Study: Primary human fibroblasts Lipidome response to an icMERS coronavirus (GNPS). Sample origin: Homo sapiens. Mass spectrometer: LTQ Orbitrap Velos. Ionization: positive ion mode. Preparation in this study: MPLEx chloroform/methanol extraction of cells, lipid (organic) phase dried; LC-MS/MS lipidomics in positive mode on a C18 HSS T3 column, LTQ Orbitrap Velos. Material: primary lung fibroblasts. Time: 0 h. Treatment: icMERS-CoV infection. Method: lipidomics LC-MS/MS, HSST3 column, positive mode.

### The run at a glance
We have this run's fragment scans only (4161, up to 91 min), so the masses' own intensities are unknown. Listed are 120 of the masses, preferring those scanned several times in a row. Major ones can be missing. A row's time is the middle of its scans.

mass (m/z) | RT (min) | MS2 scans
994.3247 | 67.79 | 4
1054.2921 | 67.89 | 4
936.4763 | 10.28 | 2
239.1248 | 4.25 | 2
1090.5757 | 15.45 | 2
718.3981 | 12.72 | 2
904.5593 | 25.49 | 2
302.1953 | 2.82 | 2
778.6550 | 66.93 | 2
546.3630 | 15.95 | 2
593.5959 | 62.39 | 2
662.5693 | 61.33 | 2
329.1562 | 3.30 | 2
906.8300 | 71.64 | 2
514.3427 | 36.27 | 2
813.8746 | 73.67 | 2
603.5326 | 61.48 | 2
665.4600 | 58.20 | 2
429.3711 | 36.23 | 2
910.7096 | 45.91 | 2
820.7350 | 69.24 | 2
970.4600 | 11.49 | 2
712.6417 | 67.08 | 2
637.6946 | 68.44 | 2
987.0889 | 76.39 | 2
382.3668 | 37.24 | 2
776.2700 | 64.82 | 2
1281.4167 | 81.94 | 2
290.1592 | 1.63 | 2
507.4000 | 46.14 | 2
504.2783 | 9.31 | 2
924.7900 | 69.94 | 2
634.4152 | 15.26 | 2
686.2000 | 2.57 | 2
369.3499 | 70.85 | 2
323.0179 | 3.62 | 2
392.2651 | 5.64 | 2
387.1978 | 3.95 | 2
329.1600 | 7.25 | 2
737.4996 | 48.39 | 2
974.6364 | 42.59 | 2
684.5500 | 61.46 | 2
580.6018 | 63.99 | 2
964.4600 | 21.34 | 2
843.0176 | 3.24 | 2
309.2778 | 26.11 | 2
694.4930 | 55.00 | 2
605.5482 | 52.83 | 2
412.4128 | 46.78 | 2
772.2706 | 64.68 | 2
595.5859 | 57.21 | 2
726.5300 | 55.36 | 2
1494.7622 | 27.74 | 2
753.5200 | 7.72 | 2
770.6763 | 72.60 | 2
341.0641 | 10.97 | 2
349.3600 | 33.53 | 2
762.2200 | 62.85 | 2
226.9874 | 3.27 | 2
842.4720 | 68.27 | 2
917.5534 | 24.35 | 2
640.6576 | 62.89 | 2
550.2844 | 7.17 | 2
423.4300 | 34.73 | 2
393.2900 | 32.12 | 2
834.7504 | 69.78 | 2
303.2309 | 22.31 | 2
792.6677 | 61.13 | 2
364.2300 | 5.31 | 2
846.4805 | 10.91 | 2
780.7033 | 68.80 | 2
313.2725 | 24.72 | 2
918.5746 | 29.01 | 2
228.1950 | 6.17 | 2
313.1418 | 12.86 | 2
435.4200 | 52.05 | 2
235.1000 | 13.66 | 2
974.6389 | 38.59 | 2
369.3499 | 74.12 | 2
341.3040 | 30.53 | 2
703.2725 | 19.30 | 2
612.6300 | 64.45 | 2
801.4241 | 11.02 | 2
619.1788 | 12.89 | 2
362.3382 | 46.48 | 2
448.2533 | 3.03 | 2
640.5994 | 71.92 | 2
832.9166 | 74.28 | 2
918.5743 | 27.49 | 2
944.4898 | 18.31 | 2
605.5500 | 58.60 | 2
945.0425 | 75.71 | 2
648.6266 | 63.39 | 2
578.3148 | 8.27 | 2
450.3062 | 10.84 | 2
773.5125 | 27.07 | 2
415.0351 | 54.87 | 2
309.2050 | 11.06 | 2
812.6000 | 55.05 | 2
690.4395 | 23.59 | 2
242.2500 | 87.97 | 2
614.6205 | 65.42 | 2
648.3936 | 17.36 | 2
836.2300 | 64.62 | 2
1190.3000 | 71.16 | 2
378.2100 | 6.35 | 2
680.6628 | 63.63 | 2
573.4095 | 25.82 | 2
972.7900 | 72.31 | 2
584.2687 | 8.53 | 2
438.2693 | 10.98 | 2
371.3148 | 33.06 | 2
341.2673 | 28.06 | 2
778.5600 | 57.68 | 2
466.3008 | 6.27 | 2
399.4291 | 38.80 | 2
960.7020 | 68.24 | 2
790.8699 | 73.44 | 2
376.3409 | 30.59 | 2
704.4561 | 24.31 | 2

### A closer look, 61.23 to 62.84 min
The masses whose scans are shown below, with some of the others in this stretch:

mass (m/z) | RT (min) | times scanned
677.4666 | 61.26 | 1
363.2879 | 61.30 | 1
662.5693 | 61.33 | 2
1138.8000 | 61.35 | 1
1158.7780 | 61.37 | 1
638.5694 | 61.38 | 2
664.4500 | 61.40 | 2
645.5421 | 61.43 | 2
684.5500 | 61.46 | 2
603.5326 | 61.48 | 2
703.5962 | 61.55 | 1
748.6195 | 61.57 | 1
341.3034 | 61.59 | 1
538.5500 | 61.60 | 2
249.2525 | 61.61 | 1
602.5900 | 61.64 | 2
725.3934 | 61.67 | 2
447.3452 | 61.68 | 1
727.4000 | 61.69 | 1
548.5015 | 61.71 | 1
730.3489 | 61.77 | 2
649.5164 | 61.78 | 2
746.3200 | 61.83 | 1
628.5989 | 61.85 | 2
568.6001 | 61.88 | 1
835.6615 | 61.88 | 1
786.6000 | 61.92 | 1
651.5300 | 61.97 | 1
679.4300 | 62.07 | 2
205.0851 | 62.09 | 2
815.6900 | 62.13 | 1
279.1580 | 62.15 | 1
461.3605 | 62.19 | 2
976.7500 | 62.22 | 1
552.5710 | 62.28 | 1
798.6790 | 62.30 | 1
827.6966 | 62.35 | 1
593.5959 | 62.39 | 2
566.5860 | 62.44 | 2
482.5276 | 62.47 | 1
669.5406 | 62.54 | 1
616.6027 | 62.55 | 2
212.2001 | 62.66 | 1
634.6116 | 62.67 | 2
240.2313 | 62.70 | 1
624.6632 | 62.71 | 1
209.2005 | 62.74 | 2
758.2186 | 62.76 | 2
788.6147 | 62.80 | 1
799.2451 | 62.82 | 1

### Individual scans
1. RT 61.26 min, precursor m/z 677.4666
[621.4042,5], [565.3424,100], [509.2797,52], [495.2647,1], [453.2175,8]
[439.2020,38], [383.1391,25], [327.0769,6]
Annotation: Tentative composition C43H66O4P+.
Peak formulas, by exact mass:
327.0769 = C18H16O4P+
383.1391 = C22H24O4P+
439.2020 = C26H32O4P+
453.2175 = C27H34O4P+
509.2797 = C31H42O4P+
565.3424 = C35H50O4P+
621.4042 = C39H58O4P+ (loss of C4H8)

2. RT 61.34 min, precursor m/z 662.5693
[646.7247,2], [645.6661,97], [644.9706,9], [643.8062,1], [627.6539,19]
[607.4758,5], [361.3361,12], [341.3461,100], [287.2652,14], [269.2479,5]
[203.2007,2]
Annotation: Tentative composition C41H76NO5+. This scan alone may not settle the call. Much of the strong signal is not assigned to this ion.

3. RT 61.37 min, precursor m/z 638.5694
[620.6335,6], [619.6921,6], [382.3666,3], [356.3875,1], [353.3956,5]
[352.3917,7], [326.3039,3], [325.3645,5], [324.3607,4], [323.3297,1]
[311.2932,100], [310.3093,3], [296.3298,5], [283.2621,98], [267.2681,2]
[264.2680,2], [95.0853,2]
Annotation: Tentative composition C39H76NO5+.
Peak formulas, by exact mass:
283.2621 = C18H35O2+
296.3298 = C20H42N+
311.2932 = C20H39O2+
352.3917 = C24H50N+

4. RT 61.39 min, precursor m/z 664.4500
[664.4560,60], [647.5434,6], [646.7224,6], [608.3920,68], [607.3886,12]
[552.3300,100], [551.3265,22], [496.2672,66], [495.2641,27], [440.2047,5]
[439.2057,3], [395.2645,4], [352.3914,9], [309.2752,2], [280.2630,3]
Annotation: Tentative formulas, best first: C34H67NO9P+, score 0.26.

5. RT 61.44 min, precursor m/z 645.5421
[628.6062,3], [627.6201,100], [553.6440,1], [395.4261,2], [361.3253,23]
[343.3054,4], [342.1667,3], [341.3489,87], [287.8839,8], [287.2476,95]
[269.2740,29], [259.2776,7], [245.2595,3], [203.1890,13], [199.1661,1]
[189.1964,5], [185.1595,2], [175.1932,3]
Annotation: Tentative composition C41H73O5+. This scan alone may not settle the call. Much of the strong signal is not assigned to this ion.

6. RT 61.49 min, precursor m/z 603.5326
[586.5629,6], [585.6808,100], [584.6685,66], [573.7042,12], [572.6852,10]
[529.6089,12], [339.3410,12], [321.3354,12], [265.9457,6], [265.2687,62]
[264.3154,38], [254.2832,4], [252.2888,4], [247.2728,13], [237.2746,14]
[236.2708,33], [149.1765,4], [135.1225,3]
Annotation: The ion is C39H71O4+. This scan alone may not settle the call. Much of the strong signal is not assigned to this ion.

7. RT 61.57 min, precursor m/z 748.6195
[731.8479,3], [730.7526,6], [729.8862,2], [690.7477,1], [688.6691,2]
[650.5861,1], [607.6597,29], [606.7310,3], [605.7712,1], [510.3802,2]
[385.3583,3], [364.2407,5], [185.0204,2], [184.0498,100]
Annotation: Tentative formulas, best first: C42H87NO7P+, score 0.52. If right, neutral C42H86NO7P, [M+H]+.

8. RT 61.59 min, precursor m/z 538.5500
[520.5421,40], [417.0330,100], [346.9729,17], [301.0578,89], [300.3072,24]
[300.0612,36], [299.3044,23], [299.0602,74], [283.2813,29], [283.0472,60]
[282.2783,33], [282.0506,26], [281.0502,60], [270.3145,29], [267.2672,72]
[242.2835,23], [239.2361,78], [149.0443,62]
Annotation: Mass differences fit H2O to 520.5421.

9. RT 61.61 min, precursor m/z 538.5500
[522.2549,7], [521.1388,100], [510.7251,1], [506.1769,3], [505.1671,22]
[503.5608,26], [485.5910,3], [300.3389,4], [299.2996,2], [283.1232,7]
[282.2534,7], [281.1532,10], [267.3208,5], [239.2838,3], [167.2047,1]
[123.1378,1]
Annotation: Tentative composition C35H72NO2+. This scan alone may not settle the call. Much of the strong signal is not assigned to this ion.

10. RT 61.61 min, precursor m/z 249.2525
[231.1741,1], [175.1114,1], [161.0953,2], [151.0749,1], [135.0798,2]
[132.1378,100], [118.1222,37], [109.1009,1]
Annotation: By mass alone: 132.1378 C7H18NO+, 118.1222 C6H16NO+.

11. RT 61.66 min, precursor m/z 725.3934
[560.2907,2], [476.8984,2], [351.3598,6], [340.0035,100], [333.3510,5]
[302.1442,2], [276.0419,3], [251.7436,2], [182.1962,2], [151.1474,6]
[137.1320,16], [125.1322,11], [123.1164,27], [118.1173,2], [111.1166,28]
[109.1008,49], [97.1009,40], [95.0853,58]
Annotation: By mass alone: 151.1474 C11H19+, 137.1320 C10H17+, 125.1322 C9H17+, 123.1164 C9H15+, 111.1166 C8H15+, 109.1008 C8H13+, 97.1009 C7H13+, 95.0853 C7H11+.

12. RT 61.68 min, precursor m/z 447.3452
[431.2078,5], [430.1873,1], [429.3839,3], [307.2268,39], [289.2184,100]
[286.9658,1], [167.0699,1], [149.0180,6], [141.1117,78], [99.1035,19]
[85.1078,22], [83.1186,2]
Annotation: Tentative composition C28H47O4+.

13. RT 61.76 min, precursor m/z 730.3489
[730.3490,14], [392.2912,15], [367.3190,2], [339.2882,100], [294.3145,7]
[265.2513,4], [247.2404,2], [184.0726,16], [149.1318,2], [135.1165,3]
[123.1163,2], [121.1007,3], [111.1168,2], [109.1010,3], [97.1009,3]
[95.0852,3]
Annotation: Tentative formulas, best first: C31H56NO18+, score 0.10.

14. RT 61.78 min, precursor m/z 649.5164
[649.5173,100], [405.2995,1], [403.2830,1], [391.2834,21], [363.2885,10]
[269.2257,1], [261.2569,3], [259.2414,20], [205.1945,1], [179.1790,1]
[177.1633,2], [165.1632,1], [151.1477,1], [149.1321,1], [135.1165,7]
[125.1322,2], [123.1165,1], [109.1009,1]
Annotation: Tentative formulas, best first: C43H69O4+, score 0.62. If right, neutral C43H68O4, [M+H]+. Under C43H69O4+: fragment formulas: 405.2995 C25H41O4+, 403.2830 C25H39O4+, 391.2834 C24H39O4+, 363.2885 C23H39O3+, 269.2257 C20H29+, 261.2569 C19H33+, 259.2414 C19H31+, 205.1945 C15H25+, 179.1790 C13H23+, 177.1633 C13H21+, 165.1632 C12H21+, 151.1477 C11H19+, 149.1321 C11H17+, 135.1165 C10H15+, 125.1322 C9H17+, 123.1165 C9H15+, 109.1009 C8H13+.

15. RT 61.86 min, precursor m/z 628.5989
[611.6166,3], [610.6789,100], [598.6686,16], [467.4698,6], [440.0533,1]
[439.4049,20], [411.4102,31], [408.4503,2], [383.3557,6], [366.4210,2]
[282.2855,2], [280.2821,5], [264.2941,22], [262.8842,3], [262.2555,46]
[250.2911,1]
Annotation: The ion is C42H78NO2+. This scan alone may not settle the call. Much of the strong signal is not assigned to this ion.

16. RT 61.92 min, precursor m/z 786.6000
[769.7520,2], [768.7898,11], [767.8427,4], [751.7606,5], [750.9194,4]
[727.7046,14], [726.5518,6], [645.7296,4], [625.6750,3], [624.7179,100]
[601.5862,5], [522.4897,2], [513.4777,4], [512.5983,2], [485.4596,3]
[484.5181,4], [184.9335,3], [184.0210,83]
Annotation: Tentative composition C44H85NO8P+. This scan alone may not settle the call. Much of the strong signal is not assigned to this ion.

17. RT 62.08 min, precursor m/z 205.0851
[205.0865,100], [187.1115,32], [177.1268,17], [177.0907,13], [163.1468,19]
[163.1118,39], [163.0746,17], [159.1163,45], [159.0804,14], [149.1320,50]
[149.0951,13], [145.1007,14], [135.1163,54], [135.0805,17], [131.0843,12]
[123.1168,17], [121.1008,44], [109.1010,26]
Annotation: Tentative composition C12H13O3+. This spectrum alone may not be enough to confirm it.

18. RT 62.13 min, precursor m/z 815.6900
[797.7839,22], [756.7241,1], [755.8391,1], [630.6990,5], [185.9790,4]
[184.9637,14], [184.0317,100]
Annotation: Tentative composition C47H94N2O6P+. The selected precursor is its M+2 isotope peak.

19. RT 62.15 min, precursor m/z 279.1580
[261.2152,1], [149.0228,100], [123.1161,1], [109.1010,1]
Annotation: [M+H]+ of C16H22O4; a weak lead is Dibutyl phthalate, CCCCOC(=O)c1ccccc1C(=O)OCCCC or something close to it.
Peak formulas, by exact mass:
149.0228 = C8H5O3+

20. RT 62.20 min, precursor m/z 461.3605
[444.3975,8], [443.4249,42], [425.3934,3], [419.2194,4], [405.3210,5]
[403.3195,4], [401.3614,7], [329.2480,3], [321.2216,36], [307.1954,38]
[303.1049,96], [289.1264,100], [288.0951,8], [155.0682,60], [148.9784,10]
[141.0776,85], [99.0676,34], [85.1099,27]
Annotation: The ion is C29H49O4+. This scan alone may not settle the call. Much of the strong signal is not assigned to this ion.

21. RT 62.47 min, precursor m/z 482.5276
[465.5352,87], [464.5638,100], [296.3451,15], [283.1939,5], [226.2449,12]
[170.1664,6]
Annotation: Likely inorganic or metal-containing ion.

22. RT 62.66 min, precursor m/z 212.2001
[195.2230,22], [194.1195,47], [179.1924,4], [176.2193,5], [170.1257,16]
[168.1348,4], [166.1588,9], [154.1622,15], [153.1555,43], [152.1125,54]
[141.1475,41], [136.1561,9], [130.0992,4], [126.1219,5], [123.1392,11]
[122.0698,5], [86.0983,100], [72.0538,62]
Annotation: Tentative composition C13H26NO+. Much of the strong signal is not assigned to this ion.

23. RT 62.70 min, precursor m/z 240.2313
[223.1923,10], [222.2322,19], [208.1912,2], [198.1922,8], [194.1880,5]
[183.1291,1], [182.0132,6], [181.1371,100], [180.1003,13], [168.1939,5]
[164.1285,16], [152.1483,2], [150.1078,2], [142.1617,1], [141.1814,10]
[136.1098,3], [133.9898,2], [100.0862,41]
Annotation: No annotation.

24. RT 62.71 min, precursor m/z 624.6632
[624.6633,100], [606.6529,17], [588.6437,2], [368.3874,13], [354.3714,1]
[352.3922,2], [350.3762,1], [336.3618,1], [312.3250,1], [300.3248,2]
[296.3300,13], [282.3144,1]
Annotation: C41H86NO2+; most likely C41H85NO2 as [M+H]+. No structure assigned.
Peak formulas, by exact mass:
296.3300 = C20H42N+
300.3248 = C19H42NO+
312.3250 = C20H42NO+
352.3922 = C24H50N+
354.3714 = C23H48NO+
368.3874 = C24H50NO+
588.6437 = C41H82N+ (loss of 2 H2O)
606.6529 = C41H84NO+ (loss of H2O)
624.6633 = C41H86NO2+ precursor

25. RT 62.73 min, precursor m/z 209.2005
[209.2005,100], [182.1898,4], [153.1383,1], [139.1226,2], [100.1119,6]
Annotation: C13H25N2+; most likely C13H24N2 as [M+H]+. No structure assigned.
Peak formulas, by exact mass:
100.1119 = C6H14N+
139.1226 = C8H15N2+ (loss of C5H10)
153.1383 = C9H17N2+ (loss of C4H8)
182.1898 = C12H24N+ (loss of HCN)
209.2005 = C13H25N2+ precursor

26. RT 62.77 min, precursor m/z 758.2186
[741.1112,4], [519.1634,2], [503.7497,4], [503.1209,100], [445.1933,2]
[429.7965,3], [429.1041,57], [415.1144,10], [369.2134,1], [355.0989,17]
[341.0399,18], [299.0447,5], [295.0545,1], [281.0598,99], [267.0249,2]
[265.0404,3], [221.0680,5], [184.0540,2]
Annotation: Likely siloxane background ion. This scan alone may not settle the call.

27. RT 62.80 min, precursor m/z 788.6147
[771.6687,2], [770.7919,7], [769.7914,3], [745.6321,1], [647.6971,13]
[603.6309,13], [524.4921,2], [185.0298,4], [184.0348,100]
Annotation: Tentative composition C44H87NO8P+.

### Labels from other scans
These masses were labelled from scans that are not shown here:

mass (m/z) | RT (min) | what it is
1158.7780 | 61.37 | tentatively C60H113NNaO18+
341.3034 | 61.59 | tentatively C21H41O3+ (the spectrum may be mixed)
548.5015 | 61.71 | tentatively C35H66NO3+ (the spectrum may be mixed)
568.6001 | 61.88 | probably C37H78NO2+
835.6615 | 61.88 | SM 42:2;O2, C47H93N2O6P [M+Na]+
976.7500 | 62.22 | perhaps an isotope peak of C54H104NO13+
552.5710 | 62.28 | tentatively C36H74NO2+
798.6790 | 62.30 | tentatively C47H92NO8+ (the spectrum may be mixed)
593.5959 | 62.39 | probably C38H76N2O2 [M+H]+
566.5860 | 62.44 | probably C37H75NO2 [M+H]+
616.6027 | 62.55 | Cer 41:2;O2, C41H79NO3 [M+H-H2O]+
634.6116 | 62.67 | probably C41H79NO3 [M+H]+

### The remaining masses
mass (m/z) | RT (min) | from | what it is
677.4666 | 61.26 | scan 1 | tentatively C43H66O4P+
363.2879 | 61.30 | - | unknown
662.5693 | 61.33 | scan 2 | tentatively C41H76NO5+ (the spectrum may be mixed)
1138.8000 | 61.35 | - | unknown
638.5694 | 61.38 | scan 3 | tentatively C39H76NO5+
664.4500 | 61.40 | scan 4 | unknown
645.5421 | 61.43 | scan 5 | tentatively C41H73O5+ (the spectrum may be mixed)
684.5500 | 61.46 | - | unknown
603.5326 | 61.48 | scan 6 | probably C39H71O4+ (the spectrum may be mixed)
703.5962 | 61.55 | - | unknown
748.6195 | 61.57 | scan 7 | unknown
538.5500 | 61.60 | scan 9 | tentatively C35H72NO2+ (the spectrum may be mixed)
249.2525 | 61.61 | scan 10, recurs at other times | unknown (perhaps background, or a peak's tail)
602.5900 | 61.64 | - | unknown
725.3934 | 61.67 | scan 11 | unknown
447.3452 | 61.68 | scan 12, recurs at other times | tentatively C28H47O4+ (perhaps background, or a peak's tail)
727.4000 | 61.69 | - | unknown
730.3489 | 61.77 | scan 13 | unknown
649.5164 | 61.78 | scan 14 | unknown
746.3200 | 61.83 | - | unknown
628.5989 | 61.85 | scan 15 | probably C42H78NO2+ (the spectrum may be mixed)
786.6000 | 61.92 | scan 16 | tentatively C44H85NO8P+ (the spectrum may be mixed)
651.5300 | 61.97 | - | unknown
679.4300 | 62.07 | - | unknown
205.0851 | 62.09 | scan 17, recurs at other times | tentatively C12H13O3+ (perhaps background, or a peak's tail)
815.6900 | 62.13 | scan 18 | perhaps an isotope peak of C47H94N2O6P+
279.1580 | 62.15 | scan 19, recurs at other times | tentatively Dibutyl phthalate or an isomer, C16H22O4 [M+H]+, usually a lab contaminant (perhaps background, or a peak's tail)
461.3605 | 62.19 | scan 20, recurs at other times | probably C29H49O4+ (the spectrum may be mixed) (perhaps background, or a peak's tail)
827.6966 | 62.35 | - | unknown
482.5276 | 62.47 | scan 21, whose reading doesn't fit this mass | unknown
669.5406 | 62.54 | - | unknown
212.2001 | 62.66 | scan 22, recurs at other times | tentatively C13H26NO+ (the spectrum may be mixed) (perhaps background, or a peak's tail)
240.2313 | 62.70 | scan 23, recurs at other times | unknown (perhaps background, or a peak's tail)
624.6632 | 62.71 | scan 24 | probably C41H85NO2 [M+H]+
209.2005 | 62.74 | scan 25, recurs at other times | probably C13H24N2 [M+H]+ (perhaps background, or a peak's tail)
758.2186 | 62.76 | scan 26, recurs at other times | probably a siloxane background ion (perhaps background, or a peak's tail)
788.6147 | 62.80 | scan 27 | tentatively C44H87NO8P+
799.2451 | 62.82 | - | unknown